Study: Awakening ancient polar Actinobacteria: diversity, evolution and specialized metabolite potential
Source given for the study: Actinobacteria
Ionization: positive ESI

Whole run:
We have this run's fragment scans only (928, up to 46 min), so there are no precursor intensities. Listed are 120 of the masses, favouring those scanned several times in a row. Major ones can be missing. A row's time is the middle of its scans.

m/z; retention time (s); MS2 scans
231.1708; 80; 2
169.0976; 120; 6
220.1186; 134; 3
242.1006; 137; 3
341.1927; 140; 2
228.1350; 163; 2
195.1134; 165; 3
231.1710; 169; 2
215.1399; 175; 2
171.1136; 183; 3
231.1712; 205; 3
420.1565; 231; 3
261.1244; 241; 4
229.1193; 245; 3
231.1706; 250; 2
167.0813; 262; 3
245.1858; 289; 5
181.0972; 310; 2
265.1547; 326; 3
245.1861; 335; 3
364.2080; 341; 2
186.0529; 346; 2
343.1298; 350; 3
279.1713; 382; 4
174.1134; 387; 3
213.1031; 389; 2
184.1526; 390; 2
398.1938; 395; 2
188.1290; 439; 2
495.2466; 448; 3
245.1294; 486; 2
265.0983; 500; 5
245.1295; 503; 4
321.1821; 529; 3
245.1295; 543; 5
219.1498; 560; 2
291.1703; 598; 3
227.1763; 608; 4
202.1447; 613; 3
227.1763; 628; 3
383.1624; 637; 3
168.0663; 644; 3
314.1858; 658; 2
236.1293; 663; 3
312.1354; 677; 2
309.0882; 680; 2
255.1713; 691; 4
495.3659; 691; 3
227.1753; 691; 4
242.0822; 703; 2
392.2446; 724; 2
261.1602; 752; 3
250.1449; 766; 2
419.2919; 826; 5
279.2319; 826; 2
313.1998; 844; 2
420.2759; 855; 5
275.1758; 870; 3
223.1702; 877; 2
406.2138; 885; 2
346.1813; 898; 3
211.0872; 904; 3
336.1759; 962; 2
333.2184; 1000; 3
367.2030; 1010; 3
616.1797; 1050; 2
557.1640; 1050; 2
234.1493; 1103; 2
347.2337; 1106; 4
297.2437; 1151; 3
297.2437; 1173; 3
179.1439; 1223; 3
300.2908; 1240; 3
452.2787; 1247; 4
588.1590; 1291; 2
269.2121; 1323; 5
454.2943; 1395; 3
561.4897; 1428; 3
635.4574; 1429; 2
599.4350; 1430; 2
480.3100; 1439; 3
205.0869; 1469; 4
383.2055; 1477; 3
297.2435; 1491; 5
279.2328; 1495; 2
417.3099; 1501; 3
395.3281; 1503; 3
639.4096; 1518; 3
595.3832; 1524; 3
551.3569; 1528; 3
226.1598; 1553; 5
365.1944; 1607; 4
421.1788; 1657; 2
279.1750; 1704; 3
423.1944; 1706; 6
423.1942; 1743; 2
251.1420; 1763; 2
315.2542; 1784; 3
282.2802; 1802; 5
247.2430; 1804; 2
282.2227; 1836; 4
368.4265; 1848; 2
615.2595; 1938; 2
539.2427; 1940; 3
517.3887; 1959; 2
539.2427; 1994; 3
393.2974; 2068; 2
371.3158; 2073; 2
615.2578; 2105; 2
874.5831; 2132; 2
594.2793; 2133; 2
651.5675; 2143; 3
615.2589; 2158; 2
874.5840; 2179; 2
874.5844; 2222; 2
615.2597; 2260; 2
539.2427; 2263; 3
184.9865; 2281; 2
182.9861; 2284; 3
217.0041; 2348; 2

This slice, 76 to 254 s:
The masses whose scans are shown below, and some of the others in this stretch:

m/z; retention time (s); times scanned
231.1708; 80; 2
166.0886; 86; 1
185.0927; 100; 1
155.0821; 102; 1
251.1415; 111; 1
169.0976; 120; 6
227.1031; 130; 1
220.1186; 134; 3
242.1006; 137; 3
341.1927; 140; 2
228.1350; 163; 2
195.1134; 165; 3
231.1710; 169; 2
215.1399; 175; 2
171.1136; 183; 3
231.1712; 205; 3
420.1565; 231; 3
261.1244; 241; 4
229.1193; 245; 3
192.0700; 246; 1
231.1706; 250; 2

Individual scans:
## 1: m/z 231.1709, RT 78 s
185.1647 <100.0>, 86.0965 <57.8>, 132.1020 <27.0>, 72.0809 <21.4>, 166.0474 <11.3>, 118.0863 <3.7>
Likely formula C11H22N2O3 ([M+H]+, ion C11H23N2O3+). Likely class: Carboxylic acids and derivatives.
Peak formulas, by exact mass: m/z 185.1647 C10H21N2O+; m/z 132.1020 C6H14NO2+; m/z 86.0965 C5H12N+; m/z 72.0809 C4H10N+

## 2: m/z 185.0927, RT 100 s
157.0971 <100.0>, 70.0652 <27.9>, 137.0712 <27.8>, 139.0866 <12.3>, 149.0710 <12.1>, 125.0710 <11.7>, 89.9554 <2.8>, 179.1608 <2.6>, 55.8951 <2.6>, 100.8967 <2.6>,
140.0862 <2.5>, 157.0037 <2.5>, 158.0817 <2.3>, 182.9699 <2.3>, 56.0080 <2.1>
Likely formula C8H12N2O3 ([M+H]+, ion C8H13N2O3+).
Chance of each structure for C8H12N2O3 [M+H]+: O=C1NC(CO)C(=O)N2CCCC12 38%; O=C1C(CO)NC(=O)N2CCCC12 4%; S,R,R-cyclo(Ala, OHPro), CC1N=C(O)C2CC(O)CN2C1=O 3%; not listed 55%
Peak formulas, by exact mass: m/z 157.0971 C7H13N2O2+; m/z 149.0710 C8H9N2O+; m/z 139.0866 C7H11N2O+; m/z 137.0712 C7H9N2O+; m/z 125.0710 C6H9N2O+; m/z 70.0652 C4H8N+

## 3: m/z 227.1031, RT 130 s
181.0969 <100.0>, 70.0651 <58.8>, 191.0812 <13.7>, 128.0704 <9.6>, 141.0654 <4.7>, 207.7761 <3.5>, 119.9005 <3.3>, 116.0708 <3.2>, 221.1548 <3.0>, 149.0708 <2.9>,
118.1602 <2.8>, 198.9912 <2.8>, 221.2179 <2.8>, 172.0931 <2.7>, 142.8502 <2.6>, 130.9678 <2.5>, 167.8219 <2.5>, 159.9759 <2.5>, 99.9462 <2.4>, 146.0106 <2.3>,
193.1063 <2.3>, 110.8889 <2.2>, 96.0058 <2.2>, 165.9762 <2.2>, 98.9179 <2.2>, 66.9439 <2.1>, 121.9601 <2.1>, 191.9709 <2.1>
Likely formula C10H14N2O4 ([M+H]+, ion C10H15N2O4+). Likely class: Carboxylic acids and derivatives.
Peak formulas, by exact mass: m/z 191.0812 C10H11N2O2+; m/z 181.0969 C9H13N2O2+; m/z 141.0654 C6H9N2O2+; m/z 128.0704 C6H10NO2+; m/z 70.0651 C4H8N+

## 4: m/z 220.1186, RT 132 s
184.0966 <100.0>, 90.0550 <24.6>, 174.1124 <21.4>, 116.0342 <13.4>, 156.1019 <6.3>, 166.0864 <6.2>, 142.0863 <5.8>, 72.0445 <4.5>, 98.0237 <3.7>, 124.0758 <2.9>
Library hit: pantothenic acid; C9H17NO5; [M+H]+; CC(C)(CO)C(O)C(=O)NCCC(=O)O. No standard was run, so an isomer is possible. Belongs to Organic oxygen compounds / Organooxygen compounds.
Peak formulas, by exact mass: m/z 184.0966 C9H14NO3+; m/z 174.1124 C8H16NO3+; m/z 166.0864 C9H12NO2+; m/z 156.1019 C8H14NO2+; m/z 116.0342 C4H6NO3+ from *C(=O)NCCC(=O)O; m/z 98.0237 C4H4NO2+; m/z 90.0550 C3H8NO2+; m/z 72.0445 C3H6NO+

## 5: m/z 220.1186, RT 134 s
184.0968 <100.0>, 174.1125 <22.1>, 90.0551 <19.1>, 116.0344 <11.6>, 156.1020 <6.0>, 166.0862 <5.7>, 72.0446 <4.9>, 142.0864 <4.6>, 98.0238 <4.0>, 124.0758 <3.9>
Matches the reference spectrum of pantothenic acid. Formula C9H17NO5, ion [M+H]+, structure CC(C)(CO)C(O)C(=O)NCCC(=O)O. Class: Organooxygen compounds.
Peak formulas, by exact mass: m/z 184.0968 C9H14NO3+; m/z 174.1125 C8H16NO3+; m/z 166.0862 C9H12NO2+; m/z 156.1020 C8H14NO2+; m/z 116.0344 C4H6NO3+ from *C(=O)NCCC(=O)O; m/z 98.0238 C4H4NO2+; m/z 90.0551 C3H8NO2+; m/z 72.0446 C3H6NO+

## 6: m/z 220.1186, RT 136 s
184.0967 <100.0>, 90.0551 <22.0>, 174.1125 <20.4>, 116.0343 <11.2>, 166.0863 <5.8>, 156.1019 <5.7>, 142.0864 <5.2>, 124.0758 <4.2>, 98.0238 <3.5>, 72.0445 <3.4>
C9H17NO5, seen as [M+H]+. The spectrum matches pantothenic acid, CC(C)(CO)C(O)C(=O)NCCC(=O)O (MSI level 2). Class: Organic oxygen compounds / Organooxygen compounds.
Peak formulas, by exact mass: m/z 184.0967 C9H14NO3+; m/z 174.1125 C8H16NO3+; m/z 166.0863 C9H12NO2+; m/z 156.1019 C8H14NO2+; m/z 116.0343 C4H6NO3+ from *C(=O)NCCC(=O)O; m/z 98.0238 C4H4NO2+; m/z 90.0551 C3H8NO2+; m/z 72.0445 C3H6NO+

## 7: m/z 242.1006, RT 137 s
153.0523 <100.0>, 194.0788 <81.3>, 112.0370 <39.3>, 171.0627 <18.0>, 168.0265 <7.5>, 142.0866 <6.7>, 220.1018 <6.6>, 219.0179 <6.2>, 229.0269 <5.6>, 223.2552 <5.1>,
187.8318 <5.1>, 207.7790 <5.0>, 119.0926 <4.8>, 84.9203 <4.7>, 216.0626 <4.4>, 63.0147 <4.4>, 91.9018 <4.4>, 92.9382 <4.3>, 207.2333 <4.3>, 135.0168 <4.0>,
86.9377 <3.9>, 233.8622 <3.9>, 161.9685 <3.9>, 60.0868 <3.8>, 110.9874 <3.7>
Comes out with scan 4, and the two masses fit one molecule, C9H17NO5, as [M+H]+ there and [M+Na]+ here. [M+Na]+ of C9H17NO5; best candidate, uncertain: pantothenic acid, CC(C)(CO)C(O)C(=O)NCCC(=O)O. Likely class: Organooxygen compounds.
Chance of each structure for C9H17NO5 [M+Na]+: pantothenic acid, CC(C)(CO)C(O)C(=O)NCCC(=O)O 68%; 2-[(2,4-dihydroxy-3,3-dimethylbutanoyl)amino]propanoic acid, CC(NC(=O)C(O)C(C)(C)CO)C(=O)O 4%; not listed 28%
Peak formulas, by exact mass: m/z 194.0788 C8H13NNaO3+; m/z 171.0627 C6H12NaO4+; m/z 168.0265 C5H7NNaO4+; m/z 153.0523 C6H10NaO3+; m/z 142.0866 C7H12NO2+; m/z 112.0370 C3H7NNaO2+

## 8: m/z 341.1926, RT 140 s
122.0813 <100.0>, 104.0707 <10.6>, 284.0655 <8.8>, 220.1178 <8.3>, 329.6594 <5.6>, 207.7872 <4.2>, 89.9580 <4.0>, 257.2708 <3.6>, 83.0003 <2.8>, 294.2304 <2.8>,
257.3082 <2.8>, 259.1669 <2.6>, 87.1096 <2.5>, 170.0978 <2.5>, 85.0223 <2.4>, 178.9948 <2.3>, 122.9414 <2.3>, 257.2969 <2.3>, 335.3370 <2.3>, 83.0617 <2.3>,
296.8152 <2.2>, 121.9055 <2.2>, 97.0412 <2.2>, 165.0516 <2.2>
Ranked ion formulas (unconfirmed): C13H29N2O8+, score 0.15. By mass alone: 122.0813 C4H12NO3+, 104.0707 C4H10NO2+.

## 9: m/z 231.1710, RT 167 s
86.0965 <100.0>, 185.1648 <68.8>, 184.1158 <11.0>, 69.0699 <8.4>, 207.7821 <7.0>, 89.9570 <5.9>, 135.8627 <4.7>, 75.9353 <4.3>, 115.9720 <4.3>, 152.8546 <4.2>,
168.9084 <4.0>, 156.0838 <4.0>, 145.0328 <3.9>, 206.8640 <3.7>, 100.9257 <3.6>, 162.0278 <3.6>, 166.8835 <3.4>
Likely formula C11H22N2O3 ([M+H]+, ion C11H23N2O3+). Likely class: Carboxylic acids and derivatives.
Chance of each structure for C11H22N2O3 [M+H]+: Leucylvaline, CC(C)CC(N)C(=O)NC(C(=O)O)C(C)C 17%; H-Ile-Val-OH, CCC(C)C(N)C(=O)NC(C(=O)O)C(C)C 12%; not listed 71%
Peak formulas, by exact mass: m/z 185.1648 C10H21N2O+; m/z 86.0965 C5H12N+; m/z 69.0699 C5H9+

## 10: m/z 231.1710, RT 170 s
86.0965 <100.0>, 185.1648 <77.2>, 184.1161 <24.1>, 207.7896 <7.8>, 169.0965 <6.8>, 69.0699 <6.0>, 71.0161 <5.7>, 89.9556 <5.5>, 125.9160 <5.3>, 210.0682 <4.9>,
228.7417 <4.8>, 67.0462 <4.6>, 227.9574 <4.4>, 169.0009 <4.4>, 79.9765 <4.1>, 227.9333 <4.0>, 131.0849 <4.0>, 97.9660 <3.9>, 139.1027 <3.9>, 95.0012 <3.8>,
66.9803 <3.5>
Likely formula C11H22N2O3 ([M+H]+, ion C11H23N2O3+). Likely class: Carboxylic acids and derivatives.
Chance of each structure for C11H22N2O3 [M+H]+: Leucylvaline, CC(C)CC(N)C(=O)NC(C(=O)O)C(C)C 11%; H-Ile-Val-OH, CCC(C)C(N)C(=O)NC(C(=O)O)C(C)C 10%; not listed 79%
Peak formulas, by exact mass: m/z 185.1648 C10H21N2O+; m/z 131.0849 C10H11+; m/z 86.0965 C5H12N+; m/z 69.0699 C5H9+

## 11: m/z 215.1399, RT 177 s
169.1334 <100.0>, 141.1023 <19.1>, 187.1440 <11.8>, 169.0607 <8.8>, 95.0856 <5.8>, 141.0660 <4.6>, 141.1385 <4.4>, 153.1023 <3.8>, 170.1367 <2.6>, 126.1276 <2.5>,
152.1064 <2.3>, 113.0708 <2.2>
Tentative composition C10H19N2O3+.
Chance of each structure for C10H18N2O3 [M+H]+: Dethiobiotin, CC1NC(=O)NC1CCCCCC(=O)O 8%; 3-butan-2-yl-6-(1-hydroxyethyl)piperazine-2,5-dione, CCC(C)C1NC(=O)C(C(C)O)NC1=O (in silico) 6%; CC(C)CC1NC(=O)C(C(C)O)NC1=O 4%; not listed 82%
Peak formulas, by exact mass: m/z 187.1440 C9H19N2O2+; m/z 169.1334 C9H17N2O+; m/z 141.1385 C8H17N2+; m/z 141.1023 C7H13N2O+; m/z 141.0660 C6H9N2O2+; m/z 95.0856 C7H11+

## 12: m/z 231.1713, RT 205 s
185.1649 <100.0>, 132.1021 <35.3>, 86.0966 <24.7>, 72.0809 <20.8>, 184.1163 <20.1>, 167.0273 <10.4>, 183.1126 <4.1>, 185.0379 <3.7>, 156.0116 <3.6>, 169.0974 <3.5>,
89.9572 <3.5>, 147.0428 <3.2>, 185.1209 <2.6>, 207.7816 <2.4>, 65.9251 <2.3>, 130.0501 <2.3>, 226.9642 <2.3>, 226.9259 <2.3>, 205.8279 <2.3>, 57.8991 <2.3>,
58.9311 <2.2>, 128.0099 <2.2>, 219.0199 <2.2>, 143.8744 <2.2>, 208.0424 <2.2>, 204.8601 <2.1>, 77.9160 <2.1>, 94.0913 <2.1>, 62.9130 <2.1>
Likely formula C11H22N2O3 ([M+H]+, ion C11H23N2O3+). Likely class: Carboxylic acids and derivatives.
Chance of each structure for C11H22N2O3 [M+H]+: Valylleucine, CC(C)CC(NC(=O)C(N)C(C)C)C(=O)O 15%; 2-(2-aminopentanoylamino)-3-methylpentanoic acid, CCCC(N)C(=O)NC(C(=O)O)C(C)CC (in silico) 4%; Leucylvaline, CC(C)CC(N)C(=O)NC(C(=O)O)C(C)C 3%; not listed 78%
Peak formulas, by exact mass: m/z 185.1649 C10H21N2O+; m/z 183.1126 C9H15N2O2+; m/z 132.1021 C6H14NO2+; m/z 86.0966 C5H12N+; m/z 72.0809 C4H10N+

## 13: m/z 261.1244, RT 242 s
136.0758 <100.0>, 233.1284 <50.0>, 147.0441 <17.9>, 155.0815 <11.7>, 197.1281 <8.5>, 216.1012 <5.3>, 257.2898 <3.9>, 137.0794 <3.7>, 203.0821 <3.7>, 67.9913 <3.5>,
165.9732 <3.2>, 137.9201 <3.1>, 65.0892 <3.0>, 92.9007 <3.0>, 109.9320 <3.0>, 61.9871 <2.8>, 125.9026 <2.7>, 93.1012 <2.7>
Tentative composition C14H17N2O3+.
Peak formulas, by exact mass: m/z 233.1284 C13H17N2O2+; m/z 155.0815 C7H11N2O2+; m/z 147.0441 C9H7O2+; m/z 136.0758 C8H10NO+

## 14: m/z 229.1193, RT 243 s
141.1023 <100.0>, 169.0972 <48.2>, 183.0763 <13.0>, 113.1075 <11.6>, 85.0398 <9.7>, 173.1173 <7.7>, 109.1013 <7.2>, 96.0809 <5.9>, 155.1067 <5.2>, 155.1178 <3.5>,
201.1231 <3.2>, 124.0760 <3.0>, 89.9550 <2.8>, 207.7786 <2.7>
Likely formula C10H16N2O4 ([M+H]+, ion C10H17N2O4+). Likely class: Carboxylic acids and derivatives.
Chance of each structure for C10H16N2O4 [M+H]+: CC(C)CC1NC(=O)C(CC(=O)O)NC1=O 31%; not listed 69%
Peak formulas, by exact mass: m/z 183.0763 C8H11N2O3+; m/z 173.1173 C9H17O3+; m/z 169.0972 C8H13N2O2+; m/z 155.1067 C9H15O2+; m/z 141.1023 C7H13N2O+; m/z 113.1075 C6H13N2+; m/z 109.1013 C8H13+; m/z 96.0809 C6H10N+; m/z 85.0398 C3H5N2O+

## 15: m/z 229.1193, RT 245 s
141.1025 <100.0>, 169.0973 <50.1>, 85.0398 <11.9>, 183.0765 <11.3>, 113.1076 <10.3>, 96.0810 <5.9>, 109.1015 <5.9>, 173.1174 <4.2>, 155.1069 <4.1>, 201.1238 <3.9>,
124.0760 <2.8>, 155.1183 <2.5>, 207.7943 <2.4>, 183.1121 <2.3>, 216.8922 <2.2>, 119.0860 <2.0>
Likely formula C10H16N2O4 ([M+H]+, ion C10H17N2O4+). Likely class: Carboxylic acids and derivatives.
Chance of each structure for C10H16N2O4 [M+H]+: CC(C)CC1NC(=O)C(CC(=O)O)NC1=O 31%; not listed 69%
Peak formulas, by exact mass: m/z 183.0765 C8H11N2O3+; m/z 173.1174 C9H17O3+; m/z 169.0973 C8H13N2O2+; m/z 155.1069 C9H15O2+; m/z 141.1025 C7H13N2O+; m/z 113.1076 C6H13N2+; m/z 109.1015 C8H13+; m/z 96.0810 C6H10N+; m/z 85.0398 C3H5N2O+

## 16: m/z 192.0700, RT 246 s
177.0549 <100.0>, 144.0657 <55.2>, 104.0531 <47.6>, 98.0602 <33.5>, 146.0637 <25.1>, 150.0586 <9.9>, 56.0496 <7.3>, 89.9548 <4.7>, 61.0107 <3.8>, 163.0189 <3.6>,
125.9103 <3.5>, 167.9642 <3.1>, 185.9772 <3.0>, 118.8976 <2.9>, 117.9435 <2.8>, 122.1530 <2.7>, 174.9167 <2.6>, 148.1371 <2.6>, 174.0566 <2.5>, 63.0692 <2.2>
Likely formula C7H13NO3S ([M+H]+, ion C7H14NO3S+). Likely class: Carboxylic acids and derivatives.
Peak formulas, by exact mass: m/z 150.0586 C5H12NO2S+; m/z 146.0637 C6H12NOS+; m/z 144.0657 C6H10NO3+; m/z 104.0531 C4H10NS+; m/z 98.0602 C5H8NO+; m/z 56.0496 C3H6N+

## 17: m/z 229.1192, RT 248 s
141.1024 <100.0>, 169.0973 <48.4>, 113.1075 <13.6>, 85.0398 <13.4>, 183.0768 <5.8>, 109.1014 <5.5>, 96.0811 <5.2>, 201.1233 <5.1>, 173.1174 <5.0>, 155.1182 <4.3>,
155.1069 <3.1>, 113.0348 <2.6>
Likely formula C10H16N2O4 ([M+H]+, ion C10H17N2O4+). Likely class: Carboxylic acids and derivatives.
Chance of each structure for C10H16N2O4 [M+H]+: CC(C)CC1NC(=O)C(CC(=O)O)NC1=O 31%; not listed 69%
Peak formulas, by exact mass: m/z 201.1233 C9H17N2O3+; m/z 183.0768 C8H11N2O3+; m/z 173.1174 C9H17O3+; m/z 169.0973 C8H13N2O2+; m/z 155.1182 C8H15N2O+; m/z 141.1024 C7H13N2O+; m/z 113.1075 C6H13N2+; m/z 109.1014 C8H13+; m/z 96.0811 C6H10N+; m/z 85.0398 C3H5N2O+

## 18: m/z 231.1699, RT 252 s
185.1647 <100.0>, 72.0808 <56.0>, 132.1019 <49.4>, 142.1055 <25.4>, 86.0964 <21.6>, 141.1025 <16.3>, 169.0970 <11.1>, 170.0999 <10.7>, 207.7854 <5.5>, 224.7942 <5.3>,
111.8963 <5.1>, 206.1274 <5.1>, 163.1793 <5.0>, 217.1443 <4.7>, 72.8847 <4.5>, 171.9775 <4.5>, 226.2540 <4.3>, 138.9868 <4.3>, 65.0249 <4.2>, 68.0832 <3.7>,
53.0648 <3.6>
Precursor loses CH2O2 to 185.1647. By mass alone: 141.1025 C7H13N2O+, 132.1019 C6H14NO2+, 86.0964 C5H12N+, 72.0808 C4H10N+. Often a marker: 86.0964 (leucine or isoleucine immonium); isomers are possible.

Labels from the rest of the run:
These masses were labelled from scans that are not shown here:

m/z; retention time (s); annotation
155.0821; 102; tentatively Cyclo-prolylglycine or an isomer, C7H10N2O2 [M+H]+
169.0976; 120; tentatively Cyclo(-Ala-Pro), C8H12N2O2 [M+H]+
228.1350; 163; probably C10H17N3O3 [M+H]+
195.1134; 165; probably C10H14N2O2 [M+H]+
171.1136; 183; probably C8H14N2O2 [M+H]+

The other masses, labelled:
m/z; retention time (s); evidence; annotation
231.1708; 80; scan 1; probably C11H22N2O3 [M+H]+
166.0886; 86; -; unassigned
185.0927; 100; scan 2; probably C8H12N2O3 [M+H]+
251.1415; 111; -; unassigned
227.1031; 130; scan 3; probably C10H14N2O4 [M+H]+
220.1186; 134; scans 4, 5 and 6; putatively pantothenic acid, C9H17NO5 [M+H]+
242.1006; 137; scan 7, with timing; probably [M+Na]+ of the molecule that gives 220.1186 (putatively pantothenic acid)
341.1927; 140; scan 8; unassigned
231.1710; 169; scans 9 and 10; probably C11H22N2O3 [M+H]+
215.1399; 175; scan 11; tentatively C10H19N2O3+
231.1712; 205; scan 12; probably C11H22N2O3 [M+H]+
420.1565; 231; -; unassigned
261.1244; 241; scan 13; tentatively C14H17N2O3+
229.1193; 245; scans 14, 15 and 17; probably C10H16N2O4 [M+H]+
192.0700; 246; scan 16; probably C7H13NO3S [M+H]+
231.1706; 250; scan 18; unassigned

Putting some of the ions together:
- At 134 s, 2 masses probably come from one molecule, putatively pantothenic acid (C9H17NO5): 220.1186 [M+H]+ and 242.1006 [M+Na]+.